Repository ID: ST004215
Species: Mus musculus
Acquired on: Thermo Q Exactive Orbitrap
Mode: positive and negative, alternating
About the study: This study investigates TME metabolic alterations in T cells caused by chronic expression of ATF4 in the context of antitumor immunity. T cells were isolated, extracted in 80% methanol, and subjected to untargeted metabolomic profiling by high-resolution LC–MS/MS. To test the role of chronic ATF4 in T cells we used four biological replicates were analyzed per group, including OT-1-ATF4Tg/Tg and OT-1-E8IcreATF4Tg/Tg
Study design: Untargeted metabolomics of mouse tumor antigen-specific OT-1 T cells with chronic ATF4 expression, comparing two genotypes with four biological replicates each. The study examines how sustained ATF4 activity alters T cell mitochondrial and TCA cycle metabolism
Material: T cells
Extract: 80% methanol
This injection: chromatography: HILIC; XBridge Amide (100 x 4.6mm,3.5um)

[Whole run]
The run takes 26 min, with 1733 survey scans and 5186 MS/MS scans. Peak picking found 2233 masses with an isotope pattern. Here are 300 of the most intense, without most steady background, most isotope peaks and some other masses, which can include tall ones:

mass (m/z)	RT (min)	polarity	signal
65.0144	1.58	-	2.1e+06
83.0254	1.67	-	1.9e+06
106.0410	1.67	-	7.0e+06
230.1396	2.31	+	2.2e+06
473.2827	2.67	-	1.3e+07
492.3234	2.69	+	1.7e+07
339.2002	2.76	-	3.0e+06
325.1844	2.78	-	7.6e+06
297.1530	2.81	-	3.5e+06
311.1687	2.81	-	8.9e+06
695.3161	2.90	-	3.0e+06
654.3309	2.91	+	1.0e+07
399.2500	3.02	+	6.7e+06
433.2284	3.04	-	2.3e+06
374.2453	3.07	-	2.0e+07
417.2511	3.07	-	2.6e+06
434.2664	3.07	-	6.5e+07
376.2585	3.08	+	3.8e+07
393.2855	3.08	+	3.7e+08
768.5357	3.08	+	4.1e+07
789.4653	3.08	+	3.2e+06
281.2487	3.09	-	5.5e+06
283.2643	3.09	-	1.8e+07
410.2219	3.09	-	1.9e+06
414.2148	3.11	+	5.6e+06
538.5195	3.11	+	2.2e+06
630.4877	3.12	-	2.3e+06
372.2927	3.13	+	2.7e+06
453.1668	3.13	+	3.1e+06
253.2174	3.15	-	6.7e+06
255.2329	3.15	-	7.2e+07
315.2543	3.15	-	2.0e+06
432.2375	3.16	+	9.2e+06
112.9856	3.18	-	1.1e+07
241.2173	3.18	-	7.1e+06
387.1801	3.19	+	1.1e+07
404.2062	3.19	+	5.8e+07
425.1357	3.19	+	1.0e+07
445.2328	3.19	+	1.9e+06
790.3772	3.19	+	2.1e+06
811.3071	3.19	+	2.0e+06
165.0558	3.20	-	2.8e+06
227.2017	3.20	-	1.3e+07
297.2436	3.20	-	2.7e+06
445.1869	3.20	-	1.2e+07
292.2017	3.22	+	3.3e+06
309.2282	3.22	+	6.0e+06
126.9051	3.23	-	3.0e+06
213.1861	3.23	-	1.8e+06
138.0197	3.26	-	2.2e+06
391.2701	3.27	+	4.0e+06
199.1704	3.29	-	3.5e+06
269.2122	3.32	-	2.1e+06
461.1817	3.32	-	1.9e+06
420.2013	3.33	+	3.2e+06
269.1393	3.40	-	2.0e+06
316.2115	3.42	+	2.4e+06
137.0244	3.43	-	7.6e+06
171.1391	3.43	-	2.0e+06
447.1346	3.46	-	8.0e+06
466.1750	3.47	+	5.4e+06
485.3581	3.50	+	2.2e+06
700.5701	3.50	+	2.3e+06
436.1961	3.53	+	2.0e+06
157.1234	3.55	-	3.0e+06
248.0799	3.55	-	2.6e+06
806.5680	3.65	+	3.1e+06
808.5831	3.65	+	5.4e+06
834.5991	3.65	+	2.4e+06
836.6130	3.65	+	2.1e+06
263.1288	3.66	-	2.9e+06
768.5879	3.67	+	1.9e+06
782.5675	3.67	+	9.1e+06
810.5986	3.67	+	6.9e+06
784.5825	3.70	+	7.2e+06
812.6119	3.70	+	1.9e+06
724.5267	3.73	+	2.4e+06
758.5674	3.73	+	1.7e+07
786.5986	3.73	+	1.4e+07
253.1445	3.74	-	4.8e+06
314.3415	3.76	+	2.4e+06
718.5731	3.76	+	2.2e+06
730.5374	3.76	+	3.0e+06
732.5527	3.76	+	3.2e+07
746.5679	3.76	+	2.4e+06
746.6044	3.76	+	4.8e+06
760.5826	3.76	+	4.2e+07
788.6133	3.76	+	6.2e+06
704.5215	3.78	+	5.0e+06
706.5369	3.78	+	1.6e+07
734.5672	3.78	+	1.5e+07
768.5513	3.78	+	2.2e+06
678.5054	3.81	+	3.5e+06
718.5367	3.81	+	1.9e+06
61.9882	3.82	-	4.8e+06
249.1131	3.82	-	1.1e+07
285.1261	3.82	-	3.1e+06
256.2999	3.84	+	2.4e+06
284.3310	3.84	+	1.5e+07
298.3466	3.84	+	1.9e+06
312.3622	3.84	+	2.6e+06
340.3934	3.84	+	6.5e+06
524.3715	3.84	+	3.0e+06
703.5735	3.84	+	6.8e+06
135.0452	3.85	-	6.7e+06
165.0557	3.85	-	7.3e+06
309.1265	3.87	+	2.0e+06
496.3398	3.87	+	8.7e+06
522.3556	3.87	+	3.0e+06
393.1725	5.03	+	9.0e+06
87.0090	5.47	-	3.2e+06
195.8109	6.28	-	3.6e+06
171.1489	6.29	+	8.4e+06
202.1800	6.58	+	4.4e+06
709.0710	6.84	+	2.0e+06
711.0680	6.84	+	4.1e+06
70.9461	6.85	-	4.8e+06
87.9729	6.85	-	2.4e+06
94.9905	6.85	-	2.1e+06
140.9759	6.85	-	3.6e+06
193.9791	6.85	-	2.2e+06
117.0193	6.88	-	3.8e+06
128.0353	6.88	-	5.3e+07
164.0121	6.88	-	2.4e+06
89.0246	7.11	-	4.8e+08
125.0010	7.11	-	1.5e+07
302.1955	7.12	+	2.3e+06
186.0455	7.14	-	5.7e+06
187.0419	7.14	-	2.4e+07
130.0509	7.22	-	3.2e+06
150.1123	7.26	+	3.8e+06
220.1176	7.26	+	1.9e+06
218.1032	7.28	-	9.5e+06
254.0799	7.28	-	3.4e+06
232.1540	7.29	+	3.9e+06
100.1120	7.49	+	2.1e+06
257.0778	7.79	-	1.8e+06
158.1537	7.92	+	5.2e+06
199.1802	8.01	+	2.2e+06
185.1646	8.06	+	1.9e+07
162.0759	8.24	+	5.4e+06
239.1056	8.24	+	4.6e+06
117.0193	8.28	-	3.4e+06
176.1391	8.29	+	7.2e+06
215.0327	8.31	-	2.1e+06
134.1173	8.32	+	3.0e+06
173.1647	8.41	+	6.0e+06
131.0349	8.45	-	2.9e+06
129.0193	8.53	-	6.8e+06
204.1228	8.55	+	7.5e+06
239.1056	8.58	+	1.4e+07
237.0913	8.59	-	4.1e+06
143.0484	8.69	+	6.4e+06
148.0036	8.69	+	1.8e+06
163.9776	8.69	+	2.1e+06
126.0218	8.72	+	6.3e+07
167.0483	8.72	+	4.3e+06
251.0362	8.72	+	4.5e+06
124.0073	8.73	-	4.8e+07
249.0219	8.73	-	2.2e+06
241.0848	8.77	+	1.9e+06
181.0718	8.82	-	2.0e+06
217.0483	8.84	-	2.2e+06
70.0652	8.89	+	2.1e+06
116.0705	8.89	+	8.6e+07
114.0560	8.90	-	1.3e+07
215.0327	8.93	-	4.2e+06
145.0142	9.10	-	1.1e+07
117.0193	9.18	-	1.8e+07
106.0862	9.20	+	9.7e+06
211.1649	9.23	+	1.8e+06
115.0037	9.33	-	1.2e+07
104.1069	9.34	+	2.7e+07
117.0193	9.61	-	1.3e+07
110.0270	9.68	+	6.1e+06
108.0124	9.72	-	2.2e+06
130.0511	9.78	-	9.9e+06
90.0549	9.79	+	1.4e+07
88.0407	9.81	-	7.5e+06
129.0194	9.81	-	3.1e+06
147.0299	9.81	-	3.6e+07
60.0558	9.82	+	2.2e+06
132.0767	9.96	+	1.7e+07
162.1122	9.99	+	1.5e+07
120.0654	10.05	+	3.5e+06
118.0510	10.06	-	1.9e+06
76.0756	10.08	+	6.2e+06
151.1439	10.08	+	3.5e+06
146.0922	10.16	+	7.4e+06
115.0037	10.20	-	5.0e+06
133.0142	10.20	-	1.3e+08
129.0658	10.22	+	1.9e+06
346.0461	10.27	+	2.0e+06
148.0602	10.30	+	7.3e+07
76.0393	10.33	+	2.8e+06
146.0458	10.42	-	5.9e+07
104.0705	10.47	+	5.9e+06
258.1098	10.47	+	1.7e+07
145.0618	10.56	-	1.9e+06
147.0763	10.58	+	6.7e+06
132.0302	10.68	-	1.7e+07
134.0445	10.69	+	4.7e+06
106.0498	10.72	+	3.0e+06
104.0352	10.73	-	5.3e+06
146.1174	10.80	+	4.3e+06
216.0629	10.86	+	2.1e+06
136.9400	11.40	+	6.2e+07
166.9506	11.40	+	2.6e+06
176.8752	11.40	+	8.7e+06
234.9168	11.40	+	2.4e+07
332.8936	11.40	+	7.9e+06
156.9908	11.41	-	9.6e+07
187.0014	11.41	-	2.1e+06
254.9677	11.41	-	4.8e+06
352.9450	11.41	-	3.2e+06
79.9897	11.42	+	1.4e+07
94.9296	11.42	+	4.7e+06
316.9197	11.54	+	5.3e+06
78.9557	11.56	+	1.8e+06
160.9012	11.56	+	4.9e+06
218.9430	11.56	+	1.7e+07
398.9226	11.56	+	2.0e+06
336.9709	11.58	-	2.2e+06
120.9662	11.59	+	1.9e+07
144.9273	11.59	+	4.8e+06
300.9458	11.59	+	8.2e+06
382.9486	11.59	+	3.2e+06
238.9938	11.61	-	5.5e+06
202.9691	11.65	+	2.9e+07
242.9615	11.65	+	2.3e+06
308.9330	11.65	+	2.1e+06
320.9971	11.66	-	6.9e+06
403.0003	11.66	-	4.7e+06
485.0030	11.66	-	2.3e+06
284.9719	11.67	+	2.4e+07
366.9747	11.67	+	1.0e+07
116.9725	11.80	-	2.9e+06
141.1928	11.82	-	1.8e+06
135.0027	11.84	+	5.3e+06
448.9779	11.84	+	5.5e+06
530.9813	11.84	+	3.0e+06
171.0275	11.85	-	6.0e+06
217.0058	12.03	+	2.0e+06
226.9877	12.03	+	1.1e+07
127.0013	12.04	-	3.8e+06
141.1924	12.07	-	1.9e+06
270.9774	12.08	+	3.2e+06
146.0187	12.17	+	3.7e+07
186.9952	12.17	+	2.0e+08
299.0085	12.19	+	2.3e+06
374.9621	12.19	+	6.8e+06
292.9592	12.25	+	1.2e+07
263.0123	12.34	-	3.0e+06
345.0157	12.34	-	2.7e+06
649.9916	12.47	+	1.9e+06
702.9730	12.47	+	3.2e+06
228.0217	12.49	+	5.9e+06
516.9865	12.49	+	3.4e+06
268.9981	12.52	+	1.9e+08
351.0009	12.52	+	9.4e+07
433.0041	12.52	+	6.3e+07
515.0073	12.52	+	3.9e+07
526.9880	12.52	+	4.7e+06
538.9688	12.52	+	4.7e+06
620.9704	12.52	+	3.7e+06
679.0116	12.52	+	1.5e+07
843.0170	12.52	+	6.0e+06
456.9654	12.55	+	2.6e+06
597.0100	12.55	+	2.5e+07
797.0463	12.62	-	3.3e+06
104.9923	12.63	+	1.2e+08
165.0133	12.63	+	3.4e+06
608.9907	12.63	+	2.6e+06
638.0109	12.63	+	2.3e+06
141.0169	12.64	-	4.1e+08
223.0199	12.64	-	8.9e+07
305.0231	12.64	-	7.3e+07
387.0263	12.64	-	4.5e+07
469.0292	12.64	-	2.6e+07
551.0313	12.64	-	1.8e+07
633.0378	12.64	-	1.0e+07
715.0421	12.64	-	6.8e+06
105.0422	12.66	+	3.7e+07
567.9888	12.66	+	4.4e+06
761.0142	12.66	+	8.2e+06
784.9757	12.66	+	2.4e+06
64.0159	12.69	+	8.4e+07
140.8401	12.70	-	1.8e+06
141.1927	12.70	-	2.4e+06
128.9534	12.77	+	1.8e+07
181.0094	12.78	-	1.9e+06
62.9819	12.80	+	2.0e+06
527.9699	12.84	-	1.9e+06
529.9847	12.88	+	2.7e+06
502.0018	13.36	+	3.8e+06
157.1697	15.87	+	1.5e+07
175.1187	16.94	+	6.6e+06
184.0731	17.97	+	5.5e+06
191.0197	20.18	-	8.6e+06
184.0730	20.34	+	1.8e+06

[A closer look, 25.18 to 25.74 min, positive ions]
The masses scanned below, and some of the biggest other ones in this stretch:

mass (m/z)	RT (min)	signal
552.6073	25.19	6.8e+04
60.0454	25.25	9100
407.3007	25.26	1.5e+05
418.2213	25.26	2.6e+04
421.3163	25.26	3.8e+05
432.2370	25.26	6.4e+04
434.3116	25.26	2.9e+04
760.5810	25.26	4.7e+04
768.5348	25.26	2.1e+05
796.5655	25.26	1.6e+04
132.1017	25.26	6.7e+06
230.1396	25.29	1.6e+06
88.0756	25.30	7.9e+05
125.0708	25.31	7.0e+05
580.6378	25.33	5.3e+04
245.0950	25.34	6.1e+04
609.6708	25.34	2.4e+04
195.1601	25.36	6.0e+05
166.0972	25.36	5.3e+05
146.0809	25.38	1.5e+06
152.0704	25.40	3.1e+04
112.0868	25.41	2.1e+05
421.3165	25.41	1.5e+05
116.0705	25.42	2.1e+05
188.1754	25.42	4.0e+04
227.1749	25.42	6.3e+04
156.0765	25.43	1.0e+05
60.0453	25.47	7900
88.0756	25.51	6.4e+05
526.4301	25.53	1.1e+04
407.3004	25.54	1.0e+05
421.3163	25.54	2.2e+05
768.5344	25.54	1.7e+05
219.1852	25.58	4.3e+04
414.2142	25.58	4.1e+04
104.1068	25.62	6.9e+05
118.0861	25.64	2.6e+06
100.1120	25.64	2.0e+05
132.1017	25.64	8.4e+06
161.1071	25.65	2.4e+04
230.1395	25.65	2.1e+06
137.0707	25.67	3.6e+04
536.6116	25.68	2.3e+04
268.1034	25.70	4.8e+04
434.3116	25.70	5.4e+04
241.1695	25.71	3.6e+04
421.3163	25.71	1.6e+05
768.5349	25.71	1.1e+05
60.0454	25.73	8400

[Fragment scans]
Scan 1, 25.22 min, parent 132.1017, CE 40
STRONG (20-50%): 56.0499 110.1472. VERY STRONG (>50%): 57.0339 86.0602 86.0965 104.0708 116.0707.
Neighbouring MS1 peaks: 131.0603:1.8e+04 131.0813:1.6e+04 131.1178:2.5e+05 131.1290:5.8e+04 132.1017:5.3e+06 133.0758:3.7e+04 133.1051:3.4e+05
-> Fragments: 116.0707 C5H10NO2+, 86.0965 C5H12N+, 86.0602 C4H8NO+. Composition C6H14NO2+; not identified further. Confidence 1.00.

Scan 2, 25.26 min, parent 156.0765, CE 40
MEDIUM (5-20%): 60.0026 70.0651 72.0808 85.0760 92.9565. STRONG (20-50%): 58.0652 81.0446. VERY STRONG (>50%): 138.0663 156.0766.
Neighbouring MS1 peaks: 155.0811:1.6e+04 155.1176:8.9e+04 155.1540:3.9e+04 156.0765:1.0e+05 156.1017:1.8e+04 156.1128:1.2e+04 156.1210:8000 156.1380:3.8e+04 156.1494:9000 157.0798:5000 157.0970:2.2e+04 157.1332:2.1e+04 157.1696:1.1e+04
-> C6H10N3O2+; most likely C6H9N3O2 as [M+H]+. No structure assigned. Confidence 0.97. Likely class: Diazines.
Possible structures for C6H9N3O2 [M+H]+ (probability): Bacimethrin, COc1ncc(CO)c(N)n1: 6% | 5-(hydroxymethyl)-6-(methylamino)-1H-pyrimidin-2-one, CNc1[nH]c(=O)ncc1CO: 4% | 4-amino-5-(hydroxymethyl)-1-methylpyrimidin-2-one, Cn1cc(CO)c(N)nc1=O: 3% | other: 87%

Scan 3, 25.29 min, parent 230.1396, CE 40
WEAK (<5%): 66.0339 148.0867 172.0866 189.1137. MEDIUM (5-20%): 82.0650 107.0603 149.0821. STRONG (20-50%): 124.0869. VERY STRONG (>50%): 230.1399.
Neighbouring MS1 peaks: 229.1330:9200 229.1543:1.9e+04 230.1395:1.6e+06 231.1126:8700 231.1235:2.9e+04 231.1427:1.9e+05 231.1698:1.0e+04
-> Assigned ions: 149.0821 C7H9N4+, 124.0869 C6H10N3+, 82.0650 C5H8N+. Composition C12H16N5+; not identified further. Confidence 0.94. Likely class: Diazines.

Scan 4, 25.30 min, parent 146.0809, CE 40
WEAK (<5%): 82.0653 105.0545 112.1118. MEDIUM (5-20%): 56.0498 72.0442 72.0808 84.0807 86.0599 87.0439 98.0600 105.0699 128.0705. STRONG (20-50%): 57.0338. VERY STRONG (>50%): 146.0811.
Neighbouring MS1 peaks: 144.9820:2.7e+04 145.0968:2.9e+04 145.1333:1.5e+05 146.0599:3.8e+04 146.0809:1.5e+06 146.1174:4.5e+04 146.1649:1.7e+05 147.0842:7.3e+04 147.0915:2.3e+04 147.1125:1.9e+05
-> Peaks explained: 72.0808 C4H10N+, 57.0338 C3H5O+. Composition C6H12NO3+; not identified further. Confidence 0.99.

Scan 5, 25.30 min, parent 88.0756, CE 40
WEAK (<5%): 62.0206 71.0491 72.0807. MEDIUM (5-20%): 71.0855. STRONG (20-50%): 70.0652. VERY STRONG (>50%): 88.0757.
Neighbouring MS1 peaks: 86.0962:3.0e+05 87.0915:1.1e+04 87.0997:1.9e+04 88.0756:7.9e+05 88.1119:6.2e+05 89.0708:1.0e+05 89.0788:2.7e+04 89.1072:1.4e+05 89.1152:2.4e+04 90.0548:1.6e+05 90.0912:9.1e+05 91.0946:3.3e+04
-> Assigned ions: 71.0491 C4H7O+, 70.0652 C4H8N+. Composition C4H10NO+; not identified further. Possibly formed in the source. Confidence 1.00.

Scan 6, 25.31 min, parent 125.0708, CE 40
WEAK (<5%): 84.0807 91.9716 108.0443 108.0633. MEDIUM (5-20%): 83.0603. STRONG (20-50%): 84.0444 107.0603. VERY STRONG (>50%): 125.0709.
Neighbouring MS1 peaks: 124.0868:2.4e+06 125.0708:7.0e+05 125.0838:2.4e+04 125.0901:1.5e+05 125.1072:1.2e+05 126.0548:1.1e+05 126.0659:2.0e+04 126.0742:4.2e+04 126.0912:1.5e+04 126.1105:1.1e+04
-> Fragments: 108.0443 C6H6NO+, 107.0603 C6H7N2+, 84.0444 C4H6NO+, 83.0603 C4H7N2+. Composition C6H9N2O+; not identified further. Confidence 1.00.

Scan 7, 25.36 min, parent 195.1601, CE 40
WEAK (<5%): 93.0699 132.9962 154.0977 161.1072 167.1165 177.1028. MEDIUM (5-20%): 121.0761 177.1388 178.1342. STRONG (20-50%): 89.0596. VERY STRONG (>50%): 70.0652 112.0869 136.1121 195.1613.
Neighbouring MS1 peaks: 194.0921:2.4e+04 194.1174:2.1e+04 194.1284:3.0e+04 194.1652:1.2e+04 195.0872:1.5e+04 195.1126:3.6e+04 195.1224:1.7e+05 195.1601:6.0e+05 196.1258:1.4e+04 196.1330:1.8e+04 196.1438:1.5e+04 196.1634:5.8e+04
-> Peaks explained: 178.1342 C10H16N3+, 136.1121 C9H14N+, 121.0761 C7H9N2+, 112.0869 C5H10N3+, 93.0699 C7H9+, 70.0652 C4H8N+. C10H19N4+; most likely C10H18N4 as [M+H]+. No structure assigned. Confidence 0.76.

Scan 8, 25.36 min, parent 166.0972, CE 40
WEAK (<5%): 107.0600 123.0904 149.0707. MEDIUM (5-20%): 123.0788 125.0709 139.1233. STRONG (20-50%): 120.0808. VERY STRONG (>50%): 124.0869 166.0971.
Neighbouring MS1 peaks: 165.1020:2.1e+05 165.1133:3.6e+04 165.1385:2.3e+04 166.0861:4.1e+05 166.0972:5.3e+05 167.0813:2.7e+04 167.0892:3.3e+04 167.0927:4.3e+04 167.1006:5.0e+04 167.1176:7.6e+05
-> Assigned ions: 125.0709 C6H9N2O+, 124.0869 C6H10N3+. C8H12N3O+; most likely C8H11N3O as [M+H]+. No structure assigned. Confidence 0.84.

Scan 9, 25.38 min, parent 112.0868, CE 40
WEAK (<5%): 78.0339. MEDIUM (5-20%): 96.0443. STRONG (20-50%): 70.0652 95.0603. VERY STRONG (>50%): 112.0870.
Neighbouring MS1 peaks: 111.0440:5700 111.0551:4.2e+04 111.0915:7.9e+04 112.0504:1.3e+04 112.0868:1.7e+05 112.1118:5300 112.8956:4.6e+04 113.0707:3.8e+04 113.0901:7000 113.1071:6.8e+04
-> Fragments: 95.0603 C5H7N2+, 70.0652 C4H8N+. Composition C5H10N3+; not identified further. Confidence 1.00.
Possible structures for C5H9N3 [M+H]+ (probability): 2,5-dihydropyrrole-1-carboximidamide, N=C(N)N1CC=CC1: 14% | 6-methyl-4,5-dihydropyrimidin-2-amine, CC1=NC(N)=NCC1: 12% | Histamine, NCCc1c[nH]cn1: 9% | 5-imino-3,4-dihydro-2H-pyridin-6-amine, N=C1CCCN=C1N: 4% | other: 61%

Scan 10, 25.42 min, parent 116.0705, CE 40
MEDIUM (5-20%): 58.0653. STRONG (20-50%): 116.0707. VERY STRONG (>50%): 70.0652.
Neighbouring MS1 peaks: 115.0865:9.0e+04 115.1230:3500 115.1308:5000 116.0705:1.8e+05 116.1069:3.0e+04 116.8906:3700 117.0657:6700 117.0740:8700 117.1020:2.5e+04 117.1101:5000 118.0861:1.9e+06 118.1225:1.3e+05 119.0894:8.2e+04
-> Composition C5H10NO2+; not identified further. Confidence 1.00. Likely class: Carboxylic acids and derivatives. Possibly formed in the source.

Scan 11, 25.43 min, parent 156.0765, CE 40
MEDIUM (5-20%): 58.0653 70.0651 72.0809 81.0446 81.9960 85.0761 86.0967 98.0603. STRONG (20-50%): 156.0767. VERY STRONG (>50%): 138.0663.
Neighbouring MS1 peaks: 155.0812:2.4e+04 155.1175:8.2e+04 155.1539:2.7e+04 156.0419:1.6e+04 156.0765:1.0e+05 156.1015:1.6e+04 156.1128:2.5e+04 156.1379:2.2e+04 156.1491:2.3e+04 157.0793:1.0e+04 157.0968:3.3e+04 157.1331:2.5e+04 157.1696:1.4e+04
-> Fragment formulas: 138.0663 C6H8N3O+, 85.0761 C4H9N2+, 81.0446 C4H5N2+, 72.0809 C4H10N+, 70.0651 C4H8N+, 58.0653 C3H8N+. C6H10N3O2+; most likely C6H9N3O2 as [M+H]+. No structure assigned. Confidence 0.96. Likely class: Diazines.
Possible structures for C6H9N3O2 [M+H]+ (probability): Bacimethrin, COc1ncc(CO)c(N)n1: 6% | 5-(hydroxymethyl)-6-(methylamino)-1H-pyrimidin-2-one, CNc1[nH]c(=O)ncc1CO: 4% | 4-amino-5-(hydroxymethyl)-1-methylpyrimidin-2-one, Cn1cc(CO)c(N)nc1=O: 3% | other: 87%

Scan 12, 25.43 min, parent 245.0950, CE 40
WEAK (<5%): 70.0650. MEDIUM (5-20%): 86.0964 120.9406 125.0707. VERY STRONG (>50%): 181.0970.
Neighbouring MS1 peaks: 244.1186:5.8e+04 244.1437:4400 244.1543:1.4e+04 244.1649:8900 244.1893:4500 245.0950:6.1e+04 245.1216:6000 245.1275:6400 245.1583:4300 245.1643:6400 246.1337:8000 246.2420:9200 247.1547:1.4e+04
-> Assigned ions: 181.0970 C9H13N2O2+, 125.0707 C6H9N2O+, 86.0964 C5H12N+, 70.0650 C4H8N+. C10H17N2O3S+; most likely C10H16N2O3S as [M+H]+. No structure assigned. Confidence 0.97. Likely class: Carboxylic acids and derivatives.
Possible structures for C10H16N2O3S [M+H]+ (probability): Cyclo(L-Pro-OMet), C[S+]([O-])CCC1NC(=O)C2CCCN2C1=O: 30% | other: 70%

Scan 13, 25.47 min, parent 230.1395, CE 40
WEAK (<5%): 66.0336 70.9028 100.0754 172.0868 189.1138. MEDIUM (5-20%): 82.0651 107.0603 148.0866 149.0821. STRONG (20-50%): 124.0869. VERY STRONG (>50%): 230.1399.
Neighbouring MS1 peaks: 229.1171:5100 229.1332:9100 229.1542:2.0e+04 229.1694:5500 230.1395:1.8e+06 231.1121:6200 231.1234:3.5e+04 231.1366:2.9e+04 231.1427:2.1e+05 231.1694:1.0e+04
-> Fragments: 148.0866 C8H10N3+, 124.0869 C6H10N3+, 82.0651 C5H8N+. Composition C12H16N5+; not identified further. Confidence 0.94. Likely class: Diazines.

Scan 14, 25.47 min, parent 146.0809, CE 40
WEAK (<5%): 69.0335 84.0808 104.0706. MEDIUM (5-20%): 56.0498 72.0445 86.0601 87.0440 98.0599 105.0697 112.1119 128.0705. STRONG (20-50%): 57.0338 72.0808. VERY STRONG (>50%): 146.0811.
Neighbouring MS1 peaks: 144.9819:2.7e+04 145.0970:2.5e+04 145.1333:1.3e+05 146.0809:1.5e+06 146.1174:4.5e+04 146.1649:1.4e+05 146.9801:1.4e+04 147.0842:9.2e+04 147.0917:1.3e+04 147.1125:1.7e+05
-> Fragments: 72.0808 C4H10N+, 57.0338 C3H5O+, 56.0498 C3H6N+. C6H12NO3+; most likely C6H11NO3 as [M+H]+. No structure assigned. Confidence 0.85.

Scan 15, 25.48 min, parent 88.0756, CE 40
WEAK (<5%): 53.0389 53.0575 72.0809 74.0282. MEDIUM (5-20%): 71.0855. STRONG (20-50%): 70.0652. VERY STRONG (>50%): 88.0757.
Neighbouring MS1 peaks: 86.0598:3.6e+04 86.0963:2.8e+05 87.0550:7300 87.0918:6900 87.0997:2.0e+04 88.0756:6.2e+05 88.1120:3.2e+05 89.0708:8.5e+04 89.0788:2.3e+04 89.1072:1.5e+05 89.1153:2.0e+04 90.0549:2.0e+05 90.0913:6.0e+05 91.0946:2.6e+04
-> Fragment formulas: 70.0652 C4H8N+, 53.0389 C4H5+. Composition C4H10NO+; not identified further. Possibly formed in the source. Confidence 1.00.

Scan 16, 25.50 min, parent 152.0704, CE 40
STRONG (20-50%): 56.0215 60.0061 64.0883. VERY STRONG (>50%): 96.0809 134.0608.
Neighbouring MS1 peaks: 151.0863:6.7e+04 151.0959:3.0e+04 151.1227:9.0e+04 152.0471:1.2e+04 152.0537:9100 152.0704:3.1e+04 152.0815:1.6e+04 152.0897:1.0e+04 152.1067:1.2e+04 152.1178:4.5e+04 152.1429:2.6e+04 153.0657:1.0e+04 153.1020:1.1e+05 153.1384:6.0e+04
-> Assigned product ions: 134.0608 C8H8NO+, 96.0809 C6H10N+. Composition C8H10NO2+; not identified further. Confidence 0.98.
Possible structures for C8H9NO2 [M+H]+ (probability): 2-Amino-3-methylbenzoic acid, Cc1cccc(C(=O)O)c1N: 10% | O=C1C=C2NCCC2CC1=O (in silico): 5% | other: 85%

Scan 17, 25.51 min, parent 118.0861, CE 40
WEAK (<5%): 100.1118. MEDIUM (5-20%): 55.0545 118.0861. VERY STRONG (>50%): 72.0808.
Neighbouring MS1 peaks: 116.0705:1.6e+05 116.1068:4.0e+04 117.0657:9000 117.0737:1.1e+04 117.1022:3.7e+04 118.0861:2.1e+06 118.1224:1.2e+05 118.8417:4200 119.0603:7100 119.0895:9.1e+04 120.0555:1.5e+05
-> Assigned ions: 72.0808 C4H10N+, 55.0545 C4H7+. Composition C5H12NO2+; not identified further. Confidence 1.00. Likely class: Carboxylic acids and derivatives.

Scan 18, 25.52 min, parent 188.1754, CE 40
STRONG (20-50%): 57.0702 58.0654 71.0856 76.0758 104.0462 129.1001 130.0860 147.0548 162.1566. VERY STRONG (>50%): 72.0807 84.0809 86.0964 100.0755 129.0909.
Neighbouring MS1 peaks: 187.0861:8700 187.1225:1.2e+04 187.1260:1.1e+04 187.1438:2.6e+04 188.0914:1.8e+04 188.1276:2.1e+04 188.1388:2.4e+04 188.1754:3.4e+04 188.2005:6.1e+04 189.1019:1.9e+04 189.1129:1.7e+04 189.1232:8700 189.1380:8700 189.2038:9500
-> Assigned product ions: 100.0755 C5H10NO+, 86.0964 C5H12N+, 84.0809 C5H10N+, 72.0807 C4H10N+. C9H22N3O+; most likely C9H21N3O as [M+H]+. No structure assigned. Confidence 0.92.
Possible structures for C9H21N3O [M+H]+ (probability): N1-Acetylspermidine, CC(=O)NCCCNCCCCN: 39% | other: 61%

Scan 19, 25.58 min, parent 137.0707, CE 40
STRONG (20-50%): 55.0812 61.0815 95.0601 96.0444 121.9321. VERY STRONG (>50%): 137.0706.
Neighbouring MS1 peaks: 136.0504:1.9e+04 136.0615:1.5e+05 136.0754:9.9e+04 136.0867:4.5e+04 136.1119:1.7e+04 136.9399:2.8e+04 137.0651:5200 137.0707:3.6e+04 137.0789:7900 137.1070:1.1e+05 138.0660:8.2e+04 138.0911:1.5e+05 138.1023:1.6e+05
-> Assigned product ions: 96.0444 C5H6NO+, 95.0601 C5H7N2+. Composition C7H9N2O+; not identified further. Confidence 1.00.

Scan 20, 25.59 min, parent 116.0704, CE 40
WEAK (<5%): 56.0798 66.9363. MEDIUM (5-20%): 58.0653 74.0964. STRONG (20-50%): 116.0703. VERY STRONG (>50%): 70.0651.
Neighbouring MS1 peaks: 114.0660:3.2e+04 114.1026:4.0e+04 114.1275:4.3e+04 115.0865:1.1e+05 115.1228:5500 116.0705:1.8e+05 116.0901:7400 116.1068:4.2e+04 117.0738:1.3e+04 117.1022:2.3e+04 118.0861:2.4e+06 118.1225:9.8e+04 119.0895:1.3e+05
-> Fragments: 70.0651 C4H8N+, 58.0653 C3H8N+. Composition C5H10NO2+; not identified further. Confidence 1.00. Likely class: Carboxylic acids and derivatives. Possibly formed in the source.

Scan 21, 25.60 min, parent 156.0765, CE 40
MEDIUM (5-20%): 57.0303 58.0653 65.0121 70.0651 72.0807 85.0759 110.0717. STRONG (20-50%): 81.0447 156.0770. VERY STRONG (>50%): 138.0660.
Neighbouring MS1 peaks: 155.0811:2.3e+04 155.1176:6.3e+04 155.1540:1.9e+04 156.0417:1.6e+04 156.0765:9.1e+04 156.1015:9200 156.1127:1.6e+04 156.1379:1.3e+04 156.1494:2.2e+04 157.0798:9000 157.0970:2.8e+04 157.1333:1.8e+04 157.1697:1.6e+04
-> Fragment formulas: 138.0660 C6H8N3O+, 85.0759 C4H9N2+, 81.0447 C4H5N2+. C6H10N3O2+; most likely C6H9N3O2 as [M+H]+. No structure assigned. Confidence 0.96.
Possible structures for C6H9N3O2 [M+H]+ (probability): Bacimethrin, COc1ncc(CO)c(N)n1: 6% | 5-(hydroxymethyl)-6-(methylamino)-1H-pyrimidin-2-one, CNc1[nH]c(=O)ncc1CO: 4% | 4-amino-5-(hydroxymethyl)-1-methylpyrimidin-2-one, Cn1cc(CO)c(N)nc1=O: 3% | other: 87%

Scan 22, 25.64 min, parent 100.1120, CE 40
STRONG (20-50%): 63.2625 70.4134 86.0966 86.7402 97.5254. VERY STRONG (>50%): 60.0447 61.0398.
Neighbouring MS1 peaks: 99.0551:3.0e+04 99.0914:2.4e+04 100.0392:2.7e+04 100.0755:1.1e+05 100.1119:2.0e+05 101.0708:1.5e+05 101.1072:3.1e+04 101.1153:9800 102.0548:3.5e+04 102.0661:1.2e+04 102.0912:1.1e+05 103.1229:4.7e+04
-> Best ion formula, uncertain: C6H14N+. Some main peaks are unassigned, so the spectrum may be mixed.

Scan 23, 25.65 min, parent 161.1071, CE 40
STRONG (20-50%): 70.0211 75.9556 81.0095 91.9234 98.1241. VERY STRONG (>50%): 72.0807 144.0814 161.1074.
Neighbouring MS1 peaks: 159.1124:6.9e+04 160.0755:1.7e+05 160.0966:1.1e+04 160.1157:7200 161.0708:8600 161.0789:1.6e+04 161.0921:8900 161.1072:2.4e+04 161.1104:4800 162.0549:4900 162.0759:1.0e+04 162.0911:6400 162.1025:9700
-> Mass differences fit NH3 to 144.0814. Assigned ions: 144.0814 C10H10N+, 72.0807 C4H10N+. Best ion formula, uncertain: C10H13N2+. The spectrum may be mixed.

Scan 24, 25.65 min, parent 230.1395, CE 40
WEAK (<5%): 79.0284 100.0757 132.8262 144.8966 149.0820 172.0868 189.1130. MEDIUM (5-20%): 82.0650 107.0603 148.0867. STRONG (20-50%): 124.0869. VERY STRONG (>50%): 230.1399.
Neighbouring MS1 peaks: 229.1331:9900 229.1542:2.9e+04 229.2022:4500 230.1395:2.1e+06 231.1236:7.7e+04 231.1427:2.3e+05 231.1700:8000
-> Assigned product ions: 148.0867 C8H10N3+, 124.0869 C6H10N3+, 107.0603 C6H7N2+, 82.0650 C5H8N+. Composition C12H16N5+; not identified further. Confidence 0.94. Likely class: Diazines.

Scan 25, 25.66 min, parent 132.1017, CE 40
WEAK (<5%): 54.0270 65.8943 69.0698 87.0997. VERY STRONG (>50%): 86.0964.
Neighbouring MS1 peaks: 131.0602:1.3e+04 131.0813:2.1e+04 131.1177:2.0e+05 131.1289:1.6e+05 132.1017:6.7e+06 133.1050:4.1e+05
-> C6H14NO2+; most likely C6H13NO2 as [M+H]+. No structure assigned. Confidence 0.99. Likely class: Carboxylic acids and derivatives.
Possible structures for C6H13NO2 [M+H]+ (probability): Leucine, CC(C)CC(N)C(=O)O: 28% | Isoleucine, CCC(C)C(N)C(=O)O: 8% | other: 64%

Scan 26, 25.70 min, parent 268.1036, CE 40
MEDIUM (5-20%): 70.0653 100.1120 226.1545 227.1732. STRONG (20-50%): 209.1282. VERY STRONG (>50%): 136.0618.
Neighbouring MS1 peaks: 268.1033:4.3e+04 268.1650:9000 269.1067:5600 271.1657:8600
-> C10H14N5O4+; most likely C10H13N5O4 as [M+H]+. No structure assigned. Confidence 0.74.
Possible structures for C10H13N5O4 [M+H]+ (probability): Adenosine, Nc1ncnc2c1ncn2C1OC(CO)C(O)C1O: 35% | 2-(hydroxymethyl)-5-(2-imino-1H-purin-9-yl)oxolane-3,4-diol, N=c1nc2c(c[nH]1)ncn2C1OC(CO)C(O)C1O: 6% | other: 59%

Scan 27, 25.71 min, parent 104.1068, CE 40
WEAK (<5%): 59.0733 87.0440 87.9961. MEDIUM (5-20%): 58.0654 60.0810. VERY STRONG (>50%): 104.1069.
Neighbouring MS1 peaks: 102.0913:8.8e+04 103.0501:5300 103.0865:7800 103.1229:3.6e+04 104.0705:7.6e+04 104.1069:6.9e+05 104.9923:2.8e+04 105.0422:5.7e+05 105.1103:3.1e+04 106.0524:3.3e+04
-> Mass differences fit C2H6O to 58.0654. Assigned product ions: 60.0810 C3H10N+, 58.0654 C3H8N+. [M]+ of C5H14NO; a weak lead is Choline, C[N+](C)(C)CCO or something close to it. Confidence 0.62. Likely class: Organonitrogen compounds.
Possible structures for C5H14NO [M]+ (probability): Choline, C[N+](C)(C)CCO: 47% | other: 53%

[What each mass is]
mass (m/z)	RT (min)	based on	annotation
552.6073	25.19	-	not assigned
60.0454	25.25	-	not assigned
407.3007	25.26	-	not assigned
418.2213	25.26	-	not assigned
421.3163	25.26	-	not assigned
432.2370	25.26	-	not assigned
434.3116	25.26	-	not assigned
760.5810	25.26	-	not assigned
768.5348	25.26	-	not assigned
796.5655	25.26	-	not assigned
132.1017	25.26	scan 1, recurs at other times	C6H14NO2+ (perhaps background, or a peak's tail)
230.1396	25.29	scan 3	C12H16N5+
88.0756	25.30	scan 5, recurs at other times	C4H10NO+ (perhaps background, or a peak's tail)
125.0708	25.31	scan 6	C6H9N2O+
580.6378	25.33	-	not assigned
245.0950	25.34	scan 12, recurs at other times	probably C10H16N2O3S [M+H]+ (perhaps background, or a peak's tail)
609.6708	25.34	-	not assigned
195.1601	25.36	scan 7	probably C10H18N4 [M+H]+
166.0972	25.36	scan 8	probably C8H11N3O [M+H]+
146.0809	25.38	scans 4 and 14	probably C6H11NO3 [M+H]+
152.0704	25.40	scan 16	C8H10NO2+
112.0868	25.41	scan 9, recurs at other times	C5H10N3+ (perhaps background, or a peak's tail)
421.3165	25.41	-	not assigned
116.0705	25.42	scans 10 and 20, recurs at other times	C5H10NO2+ (perhaps background, or a peak's tail)
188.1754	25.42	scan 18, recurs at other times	probably C9H21N3O [M+H]+ (perhaps background, or a peak's tail)
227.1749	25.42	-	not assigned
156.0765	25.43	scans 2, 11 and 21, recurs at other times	probably C6H9N3O2 [M+H]+ (perhaps background, or a peak's tail)
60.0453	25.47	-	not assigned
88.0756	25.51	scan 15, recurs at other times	C4H10NO+ (perhaps background, or a peak's tail)
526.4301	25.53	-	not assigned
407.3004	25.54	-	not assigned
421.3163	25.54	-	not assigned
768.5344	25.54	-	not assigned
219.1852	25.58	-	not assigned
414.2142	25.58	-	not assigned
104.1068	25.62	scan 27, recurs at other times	tentatively Choline or an isomer, C5H14NO [M]+ (perhaps background, or a peak's tail)
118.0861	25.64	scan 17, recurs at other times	C5H12NO2+ (perhaps background, or a peak's tail)
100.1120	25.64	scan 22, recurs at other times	tentatively C6H14N+ (the spectrum may be mixed) (perhaps background, or a peak's tail)
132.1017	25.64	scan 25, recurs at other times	probably C6H13NO2 [M+H]+ (perhaps background, or a peak's tail)
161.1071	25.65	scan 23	tentatively C10H13N2+ (the spectrum may be mixed)
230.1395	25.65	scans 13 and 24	C12H16N5+
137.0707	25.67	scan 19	C7H9N2O+
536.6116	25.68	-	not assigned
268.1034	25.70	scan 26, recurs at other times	probably C10H13N5O4 [M+H]+ (perhaps background, or a peak's tail)
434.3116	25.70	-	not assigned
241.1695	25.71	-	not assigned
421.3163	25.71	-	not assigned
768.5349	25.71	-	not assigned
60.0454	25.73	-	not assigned